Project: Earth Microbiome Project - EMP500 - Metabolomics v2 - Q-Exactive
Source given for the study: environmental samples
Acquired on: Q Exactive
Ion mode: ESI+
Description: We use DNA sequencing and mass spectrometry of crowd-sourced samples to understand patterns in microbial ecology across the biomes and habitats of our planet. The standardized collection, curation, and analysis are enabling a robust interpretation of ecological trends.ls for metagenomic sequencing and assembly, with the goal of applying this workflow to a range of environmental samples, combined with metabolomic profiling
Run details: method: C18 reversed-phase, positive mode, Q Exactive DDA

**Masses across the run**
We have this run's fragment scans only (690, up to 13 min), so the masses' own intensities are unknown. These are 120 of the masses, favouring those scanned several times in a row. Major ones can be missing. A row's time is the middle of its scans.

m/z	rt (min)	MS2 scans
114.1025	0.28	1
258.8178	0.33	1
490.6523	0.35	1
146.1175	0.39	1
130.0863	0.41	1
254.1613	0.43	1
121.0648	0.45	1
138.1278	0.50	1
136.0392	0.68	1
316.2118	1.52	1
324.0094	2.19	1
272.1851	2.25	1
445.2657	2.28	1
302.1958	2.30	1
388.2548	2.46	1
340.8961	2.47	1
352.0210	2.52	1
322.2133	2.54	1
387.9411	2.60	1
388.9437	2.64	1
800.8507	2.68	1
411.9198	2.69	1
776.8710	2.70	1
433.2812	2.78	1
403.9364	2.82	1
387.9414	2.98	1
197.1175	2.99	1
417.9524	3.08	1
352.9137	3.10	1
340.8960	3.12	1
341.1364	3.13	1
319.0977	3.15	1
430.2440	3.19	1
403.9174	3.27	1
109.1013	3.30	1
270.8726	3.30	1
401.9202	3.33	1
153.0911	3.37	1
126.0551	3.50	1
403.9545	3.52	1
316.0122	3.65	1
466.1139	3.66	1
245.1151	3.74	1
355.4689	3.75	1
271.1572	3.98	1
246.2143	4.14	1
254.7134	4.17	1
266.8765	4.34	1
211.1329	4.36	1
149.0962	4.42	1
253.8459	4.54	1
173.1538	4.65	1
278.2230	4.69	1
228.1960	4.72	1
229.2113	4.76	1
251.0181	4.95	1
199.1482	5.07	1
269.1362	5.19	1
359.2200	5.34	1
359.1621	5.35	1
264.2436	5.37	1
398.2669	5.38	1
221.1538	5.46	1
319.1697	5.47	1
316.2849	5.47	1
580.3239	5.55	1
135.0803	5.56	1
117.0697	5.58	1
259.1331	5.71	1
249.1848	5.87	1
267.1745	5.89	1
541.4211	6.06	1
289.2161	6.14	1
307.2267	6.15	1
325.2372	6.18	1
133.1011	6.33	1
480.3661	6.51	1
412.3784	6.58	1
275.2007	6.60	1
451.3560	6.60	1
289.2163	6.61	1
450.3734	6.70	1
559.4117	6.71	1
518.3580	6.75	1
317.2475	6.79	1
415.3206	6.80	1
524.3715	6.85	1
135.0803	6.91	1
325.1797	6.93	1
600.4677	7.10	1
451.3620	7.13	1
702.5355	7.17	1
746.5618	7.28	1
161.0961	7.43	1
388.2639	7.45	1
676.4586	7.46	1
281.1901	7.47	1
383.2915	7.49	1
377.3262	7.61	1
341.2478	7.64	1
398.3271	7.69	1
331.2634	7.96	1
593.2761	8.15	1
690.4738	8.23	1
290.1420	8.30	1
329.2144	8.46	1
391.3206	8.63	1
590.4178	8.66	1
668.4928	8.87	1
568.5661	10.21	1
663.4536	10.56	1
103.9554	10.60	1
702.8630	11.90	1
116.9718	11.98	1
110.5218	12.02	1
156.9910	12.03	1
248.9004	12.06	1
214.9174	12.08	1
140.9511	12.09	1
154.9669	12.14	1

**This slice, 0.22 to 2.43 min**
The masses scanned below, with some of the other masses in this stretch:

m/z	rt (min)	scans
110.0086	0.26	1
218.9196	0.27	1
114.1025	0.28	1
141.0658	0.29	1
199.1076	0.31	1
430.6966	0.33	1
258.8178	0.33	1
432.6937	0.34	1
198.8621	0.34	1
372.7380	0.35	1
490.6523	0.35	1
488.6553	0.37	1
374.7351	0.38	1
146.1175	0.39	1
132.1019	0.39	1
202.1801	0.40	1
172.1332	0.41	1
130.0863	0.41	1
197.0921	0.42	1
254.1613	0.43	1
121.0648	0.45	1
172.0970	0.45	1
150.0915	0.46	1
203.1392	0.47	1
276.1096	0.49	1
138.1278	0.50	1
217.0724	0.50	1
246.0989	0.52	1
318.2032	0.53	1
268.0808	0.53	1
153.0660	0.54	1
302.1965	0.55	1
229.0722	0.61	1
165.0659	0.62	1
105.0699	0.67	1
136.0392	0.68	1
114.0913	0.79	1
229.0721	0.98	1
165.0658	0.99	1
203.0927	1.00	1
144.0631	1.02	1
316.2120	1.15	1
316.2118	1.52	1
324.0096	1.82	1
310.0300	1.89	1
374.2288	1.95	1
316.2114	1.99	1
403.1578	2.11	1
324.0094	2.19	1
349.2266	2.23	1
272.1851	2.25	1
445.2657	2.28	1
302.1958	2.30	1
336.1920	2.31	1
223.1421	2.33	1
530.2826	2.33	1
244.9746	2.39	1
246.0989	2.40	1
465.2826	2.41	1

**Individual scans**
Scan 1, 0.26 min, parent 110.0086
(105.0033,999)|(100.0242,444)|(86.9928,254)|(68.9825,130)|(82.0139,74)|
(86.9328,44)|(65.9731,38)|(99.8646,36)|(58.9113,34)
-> Probably not a sample metabolite as such: magnesium adduct ion, MgC3H4NO2+.

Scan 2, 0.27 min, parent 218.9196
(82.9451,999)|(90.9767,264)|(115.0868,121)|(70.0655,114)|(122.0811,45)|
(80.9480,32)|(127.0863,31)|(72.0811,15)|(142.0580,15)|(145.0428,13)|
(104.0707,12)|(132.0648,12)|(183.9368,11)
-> No confident formula. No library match.

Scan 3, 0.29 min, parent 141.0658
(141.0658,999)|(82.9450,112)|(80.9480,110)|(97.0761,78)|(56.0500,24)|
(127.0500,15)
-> Composition C6H9N2O2+; not identified further. A better scan would help confirm this.

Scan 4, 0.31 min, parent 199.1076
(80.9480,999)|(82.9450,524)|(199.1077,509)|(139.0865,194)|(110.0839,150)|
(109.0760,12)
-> Composition C9H15N2O3+; not identified further. A better scan would help confirm this. Some main peaks are unassigned, so the spectrum may be mixed.

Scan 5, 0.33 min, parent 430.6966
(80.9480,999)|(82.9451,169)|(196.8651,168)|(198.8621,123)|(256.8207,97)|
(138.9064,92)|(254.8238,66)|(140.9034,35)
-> Likely inorganic or metal-containing ion.

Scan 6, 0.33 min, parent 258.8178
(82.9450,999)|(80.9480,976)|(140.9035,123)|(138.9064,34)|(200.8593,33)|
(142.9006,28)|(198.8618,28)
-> Likely inorganic or metal-containing ion.

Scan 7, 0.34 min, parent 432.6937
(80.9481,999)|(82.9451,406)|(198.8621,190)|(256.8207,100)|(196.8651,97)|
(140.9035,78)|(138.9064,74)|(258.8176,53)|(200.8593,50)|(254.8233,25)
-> Likely inorganic or metal-containing ion.

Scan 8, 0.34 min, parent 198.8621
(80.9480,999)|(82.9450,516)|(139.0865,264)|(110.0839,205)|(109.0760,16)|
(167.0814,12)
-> Likely inorganic or metal-containing ion.

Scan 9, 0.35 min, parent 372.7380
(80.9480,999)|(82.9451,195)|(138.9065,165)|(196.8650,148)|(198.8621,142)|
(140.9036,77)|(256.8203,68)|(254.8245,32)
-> Likely inorganic or metal-containing ion.

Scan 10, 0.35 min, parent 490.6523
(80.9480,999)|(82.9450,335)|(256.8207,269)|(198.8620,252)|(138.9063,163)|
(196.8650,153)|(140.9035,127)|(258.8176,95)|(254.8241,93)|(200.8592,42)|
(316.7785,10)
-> Likely inorganic or metal-containing ion.

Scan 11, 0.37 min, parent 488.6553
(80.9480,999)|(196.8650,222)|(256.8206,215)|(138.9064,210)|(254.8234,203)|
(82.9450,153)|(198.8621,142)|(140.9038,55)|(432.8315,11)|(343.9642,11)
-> Likely inorganic or metal-containing ion.

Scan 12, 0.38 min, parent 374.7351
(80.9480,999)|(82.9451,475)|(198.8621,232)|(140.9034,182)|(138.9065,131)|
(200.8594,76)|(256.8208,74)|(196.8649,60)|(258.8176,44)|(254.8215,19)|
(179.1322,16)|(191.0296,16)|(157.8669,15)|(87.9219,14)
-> Likely inorganic or metal-containing ion.

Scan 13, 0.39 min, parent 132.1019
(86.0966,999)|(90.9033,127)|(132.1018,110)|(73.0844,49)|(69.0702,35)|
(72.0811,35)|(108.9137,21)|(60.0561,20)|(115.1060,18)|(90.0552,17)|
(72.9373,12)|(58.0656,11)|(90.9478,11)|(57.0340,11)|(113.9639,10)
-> [M+H]+ of C6H13NO2; a weak lead is Leucine, CC(C)CC(N)C(=O)O or something close to it. Likely class: Carboxylic acids and derivatives.
Peak formulas, by exact mass:
- 132.1018 C6H14NO2+ precursor
- 86.0966 C5H12N+ (loss of CH2O2)

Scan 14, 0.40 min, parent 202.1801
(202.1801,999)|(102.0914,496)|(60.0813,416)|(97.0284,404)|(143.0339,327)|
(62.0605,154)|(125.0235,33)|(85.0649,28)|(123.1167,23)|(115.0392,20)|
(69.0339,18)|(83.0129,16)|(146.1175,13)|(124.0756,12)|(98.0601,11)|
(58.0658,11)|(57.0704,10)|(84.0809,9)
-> [M+H]+ of C11H23NO2; best candidate, uncertain: 4-Hydroxy-1-(2-hydroxyethyl)-2,2,6,6-tetramethylpiperidine, CC1(C)CC(O)CC(C)(C)N1CCO.
Chance of each structure for C11H23NO2 [M+H]+:
- 0.54 4-Hydroxy-1-(2-hydroxyethyl)-2,2,6,6-tetramethylpiperidine, CC1(C)CC(O)CC(C)(C)N1CCO
- 0.46 not listed
Peak formulas, by exact mass:
- 202.1801 C11H24NO2+ precursor
- 123.1167 C9H15+
- 102.0914 C5H12NO+
- 85.0649 C5H9O+
- 62.0605 C2H8NO+
- 60.0813 C3H10N+

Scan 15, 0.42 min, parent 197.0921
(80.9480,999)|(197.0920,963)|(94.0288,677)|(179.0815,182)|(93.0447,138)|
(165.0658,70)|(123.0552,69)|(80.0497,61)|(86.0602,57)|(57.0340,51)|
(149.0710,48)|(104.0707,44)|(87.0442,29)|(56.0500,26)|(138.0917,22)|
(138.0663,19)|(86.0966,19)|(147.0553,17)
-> Composition C9H13N2O3+; not identified further.

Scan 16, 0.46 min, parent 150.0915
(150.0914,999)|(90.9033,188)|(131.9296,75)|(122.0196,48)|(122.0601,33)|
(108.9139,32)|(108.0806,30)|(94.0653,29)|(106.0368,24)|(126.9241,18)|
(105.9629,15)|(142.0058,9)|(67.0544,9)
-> Composition C9H12NO+; not identified further. A better scan would help confirm this.

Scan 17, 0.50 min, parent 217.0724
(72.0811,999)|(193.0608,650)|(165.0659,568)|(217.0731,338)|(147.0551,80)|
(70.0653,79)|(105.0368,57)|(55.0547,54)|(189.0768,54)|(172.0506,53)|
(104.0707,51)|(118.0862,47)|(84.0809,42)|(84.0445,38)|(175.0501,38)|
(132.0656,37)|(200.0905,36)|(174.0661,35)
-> Small ions: 104.0707 C4H10NO2+, 72.0811 C4H10N+, 70.0653 C4H8N+, 55.0547 C4H7+. No confident formula. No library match.

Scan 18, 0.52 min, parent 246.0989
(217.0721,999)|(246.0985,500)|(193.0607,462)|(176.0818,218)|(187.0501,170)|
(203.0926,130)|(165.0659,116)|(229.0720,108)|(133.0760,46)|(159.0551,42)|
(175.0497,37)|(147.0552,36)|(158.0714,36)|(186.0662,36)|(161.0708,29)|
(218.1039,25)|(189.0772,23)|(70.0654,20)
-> [M+H]+ of C11H11N5O2; best candidate, uncertain: N=C1NC(=O)C(=C2CCNC(=O)c3[nH]ccc32)N1.
Chance of each structure for C11H11N5O2 [M+H]+:
- 0.58 N=C1NC(=O)C(=C2CCNC(=O)c3[nH]ccc32)N1
- 0.06 NC1=NC(=C2CNC(=O)c3[nH]ccc3C2)C(=O)N1
- 0.36 not listed
Peak formulas, by exact mass:
- 246.0985 C11H12N5O2+ precursor
- 229.0720 C11H9N4O2+ (loss of NH3)
- 217.0721 C10H9N4O2+ (loss of CH3N)
- 203.0926 C10H11N4O+ (loss of HNCO)
- 187.0501 C10H7N2O2+ (loss of CH5N3)
- 176.0818 C9H10N3O+ (loss of C2H2N2O)
- 165.0659 C8H9N2O2+ (loss of C3H3N3)
- 159.0551 C9H7N2O+ (loss of C2H5N3O)
- 133.0760 C8H9N2+

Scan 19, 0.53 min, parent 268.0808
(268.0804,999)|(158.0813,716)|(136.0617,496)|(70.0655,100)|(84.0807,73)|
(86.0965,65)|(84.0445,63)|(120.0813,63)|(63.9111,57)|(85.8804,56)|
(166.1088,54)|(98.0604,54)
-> [M+Na]+ of C11H11N5O2; best candidate, uncertain: N=C1NC(=O)C(=C2CCNC(=O)c3[nH]ccc32)N1. Another ion of the same compound would help confirm this.
Peak formulas, by exact mass:
- 268.0804 C11H11N5NaO2+ precursor
- 158.0813 C8H11N2Na+•
- 136.0617 C5H6N5+
- 120.0813 C8H10N+
- 98.0604 C5H8NO+
- 84.0445 C4H6NO+
- 70.0655 C4H8N+

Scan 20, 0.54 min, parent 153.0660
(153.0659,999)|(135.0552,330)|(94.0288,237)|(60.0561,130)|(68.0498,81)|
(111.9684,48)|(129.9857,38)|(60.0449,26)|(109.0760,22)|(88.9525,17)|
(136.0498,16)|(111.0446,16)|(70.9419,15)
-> Ion C7H9N2O2+, likely [M+H]+ of C7H8N2O2; structure open.
Peak formulas, by exact mass:
- 153.0659 C7H9N2O2+ precursor
- 135.0552 C7H7N2O+ (loss of H2O)
- 111.0446 C6H7O2+ (loss of CH2N2)
- 109.0760 C6H9N2+ (loss of CO2)
- 94.0288 C5H4NO+ (loss of C2H5NO)
- 68.0498 C4H6N+ (loss of C3H3NO2)
- 60.0449 C2H6NO+ (loss of C5H3NO)

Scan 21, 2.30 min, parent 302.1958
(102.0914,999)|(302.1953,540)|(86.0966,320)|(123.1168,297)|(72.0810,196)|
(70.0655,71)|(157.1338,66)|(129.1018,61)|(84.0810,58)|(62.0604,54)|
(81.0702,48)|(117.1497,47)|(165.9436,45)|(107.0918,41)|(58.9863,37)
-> [M+H]+ of C15H27NO5; best candidate, uncertain: CC1(C)CC(OC(=O)CCC(=O)O)CC(C)(C)N1CCO.
Chance of each structure for C15H27NO5 [M+H]+:
- 0.60 CC1(C)CC(OC(=O)CCC(=O)O)CC(C)(C)N1CCO
- 0.05 CC1(C)CC(O)CC(C)(C)N1CCOC(=O)CCC(=O)O
- 0.04 CCON1C(C)(C)CC(OC(=O)CCC(=O)O)CC1(C)C
- 0.03 CC(O)N1C(C)(C)CC(OC(=O)CCC(=O)O)CC1(C)C
- 0.28 not listed
Peak formulas, by exact mass:
- 302.1953 C15H28NO5+ precursor
- 123.1168 C9H15+
- 102.0914 C5H12NO+
- 86.0966 C5H12N+
- 84.0810 C5H10N+
- 81.0702 C6H9+
- 72.0810 C4H10N+
- 70.0655 C4H8N+
- 62.0604 C2H8NO+

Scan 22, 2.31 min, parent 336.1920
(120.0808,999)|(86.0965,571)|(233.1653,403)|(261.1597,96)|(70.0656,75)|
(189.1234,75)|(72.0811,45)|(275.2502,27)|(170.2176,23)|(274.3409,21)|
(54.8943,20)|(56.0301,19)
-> [M+H]+ of C17H25N3O4; a weak lead is Phe-Leu-Gly, CC(C)CC(NC(=O)C(N)Cc1ccccc1)C(=O)NCC(=O)O or something close to it.
Peak formulas, by exact mass:
- 261.1597 C15H21N2O2+ (loss of C2H5NO2)
- 233.1653 C14H21N2O+
- 189.1234 C8H17N2O3+
- 120.0808 C8H10N+
- 86.0965 C5H12N+
- 72.0811 C4H10N+
- 70.0656 C4H8N+

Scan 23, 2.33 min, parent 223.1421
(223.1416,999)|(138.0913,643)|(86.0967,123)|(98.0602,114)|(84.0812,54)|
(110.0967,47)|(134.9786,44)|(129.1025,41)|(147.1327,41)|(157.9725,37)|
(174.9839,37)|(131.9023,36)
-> Best ion formula, uncertain: C10H20N2NaO2+. Another ion of the same compound would help confirm this.
Peak formulas, by exact mass:
- 223.1416 C10H20N2NaO2+ precursor
- 138.0913 C8H12NO+
- 129.1025 C6H13N2O+ (loss of C4H7NaO)
- 110.0967 C7H12N+
- 98.0602 C5H8NO+
- 86.0967 C5H12N+
- 84.0812 C5H10N+

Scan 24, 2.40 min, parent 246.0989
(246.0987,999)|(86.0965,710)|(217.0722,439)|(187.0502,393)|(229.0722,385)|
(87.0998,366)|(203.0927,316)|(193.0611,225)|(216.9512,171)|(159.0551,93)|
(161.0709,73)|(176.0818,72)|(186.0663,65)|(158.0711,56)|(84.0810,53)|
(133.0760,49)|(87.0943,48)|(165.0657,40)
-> Ion C11H12N5O2+, likely [M+H]+ of C11H11N5O2; structure open. A better scan would help confirm this.
Chance of each structure for C11H11N5O2 [M+H]+:
- 0.47 N=C1NC(=O)C(=C2CCNC(=O)c3[nH]ccc32)N1
- 0.04 NC1=NC(=C2CNC(=O)c3[nH]ccc3C2)C(=O)N1
- 0.49 not listed
Peak formulas, by exact mass:
- 246.0987 C11H12N5O2+ precursor
- 229.0722 C11H9N4O2+ (loss of NH3)
- 217.0722 C10H9N4O2+ (loss of CH3N)
- 203.0927 C10H11N4O+ (loss of HNCO)
- 187.0502 C10H7N2O2+ (loss of CH5N3)
- 186.0663 C10H8N3O+ (loss of CH4N2O)
- 176.0818 C9H10N3O+ (loss of C2H2N2O)
- 165.0657 C8H9N2O2+ (loss of C3H3N3)
- 161.0709 C9H9N2O+ (loss of C2H3N3O)
- 159.0551 C9H7N2O+ (loss of C2H5N3O)
- 158.0711 C9H8N3+ (loss of C2H4N2O2)
- 133.0760 C8H9N2+

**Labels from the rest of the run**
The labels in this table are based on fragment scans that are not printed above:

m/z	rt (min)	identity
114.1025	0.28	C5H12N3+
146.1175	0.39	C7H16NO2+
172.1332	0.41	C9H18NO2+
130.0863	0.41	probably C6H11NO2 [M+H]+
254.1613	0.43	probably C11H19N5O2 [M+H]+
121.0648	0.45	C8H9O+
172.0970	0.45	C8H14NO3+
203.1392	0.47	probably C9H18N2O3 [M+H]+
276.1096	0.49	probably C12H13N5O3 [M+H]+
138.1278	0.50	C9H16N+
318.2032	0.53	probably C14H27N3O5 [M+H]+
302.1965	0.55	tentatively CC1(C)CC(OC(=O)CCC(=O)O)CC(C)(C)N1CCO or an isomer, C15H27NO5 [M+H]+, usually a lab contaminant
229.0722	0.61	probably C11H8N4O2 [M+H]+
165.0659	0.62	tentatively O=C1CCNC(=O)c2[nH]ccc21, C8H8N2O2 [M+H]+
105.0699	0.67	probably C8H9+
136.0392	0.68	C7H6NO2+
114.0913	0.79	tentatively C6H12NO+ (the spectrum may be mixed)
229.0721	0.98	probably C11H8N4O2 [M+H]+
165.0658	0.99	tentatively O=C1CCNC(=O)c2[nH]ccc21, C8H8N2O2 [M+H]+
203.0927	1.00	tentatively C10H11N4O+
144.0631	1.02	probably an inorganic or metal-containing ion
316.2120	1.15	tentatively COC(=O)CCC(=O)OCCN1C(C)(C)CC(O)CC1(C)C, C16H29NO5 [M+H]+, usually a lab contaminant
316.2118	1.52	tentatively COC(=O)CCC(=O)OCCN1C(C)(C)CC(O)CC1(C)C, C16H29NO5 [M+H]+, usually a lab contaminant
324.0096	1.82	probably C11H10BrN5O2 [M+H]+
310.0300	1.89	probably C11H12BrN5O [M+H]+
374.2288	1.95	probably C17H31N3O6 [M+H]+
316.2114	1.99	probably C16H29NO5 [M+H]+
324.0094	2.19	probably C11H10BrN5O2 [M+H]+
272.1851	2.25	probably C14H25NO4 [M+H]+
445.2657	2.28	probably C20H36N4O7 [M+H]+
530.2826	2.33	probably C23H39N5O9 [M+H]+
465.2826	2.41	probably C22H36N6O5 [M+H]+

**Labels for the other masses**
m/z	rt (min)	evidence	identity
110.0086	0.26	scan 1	probably a magnesium adduct ion
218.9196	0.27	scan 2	unknown
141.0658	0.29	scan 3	probably C6H9N2O2+
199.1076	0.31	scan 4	probably C9H15N2O3+ (the spectrum may be mixed)
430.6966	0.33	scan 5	probably an inorganic or metal-containing ion
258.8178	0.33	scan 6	probably an inorganic or metal-containing ion
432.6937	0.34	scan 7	probably an inorganic or metal-containing ion
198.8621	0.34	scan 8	probably an inorganic or metal-containing ion
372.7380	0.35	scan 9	probably an inorganic or metal-containing ion
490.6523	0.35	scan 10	probably an inorganic or metal-containing ion
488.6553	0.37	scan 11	probably an inorganic or metal-containing ion
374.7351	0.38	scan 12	probably an inorganic or metal-containing ion
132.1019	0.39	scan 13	tentatively Leucine or an isomer, C6H13NO2 [M+H]+
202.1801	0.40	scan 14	tentatively 4-Hydroxy-1-(2-hydroxyethyl)-2,2,6,6-tetramethylpiperidine, C11H23NO2 [M+H]+, usually a lab contaminant
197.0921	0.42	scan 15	probably C9H13N2O3+
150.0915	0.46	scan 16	probably C9H12NO+
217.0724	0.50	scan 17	unknown
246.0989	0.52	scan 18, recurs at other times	tentatively N=C1NC(=O)C(=C2CCNC(=O)c3[nH]ccc32)N1, C11H11N5O2 [M+H]+ (perhaps background, or a peak's tail)
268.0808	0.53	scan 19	tentatively N=C1NC(=O)C(=C2CCNC(=O)c3[nH]ccc32)N1, C11H11N5O2 [M+Na]+
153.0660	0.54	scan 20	probably C7H8N2O2 [M+H]+
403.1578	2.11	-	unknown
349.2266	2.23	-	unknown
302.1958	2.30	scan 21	tentatively CC1(C)CC(OC(=O)CCC(=O)O)CC(C)(C)N1CCO, C15H27NO5 [M+H]+, usually a lab contaminant
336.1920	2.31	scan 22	tentatively Phe-Leu-Gly or an isomer, C17H25N3O4 [M+H]+
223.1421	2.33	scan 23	tentatively C10H20N2NaO2+
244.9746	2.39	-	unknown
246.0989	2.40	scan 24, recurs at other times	probably C11H11N5O2 [M+H]+ (perhaps background, or a peak's tail)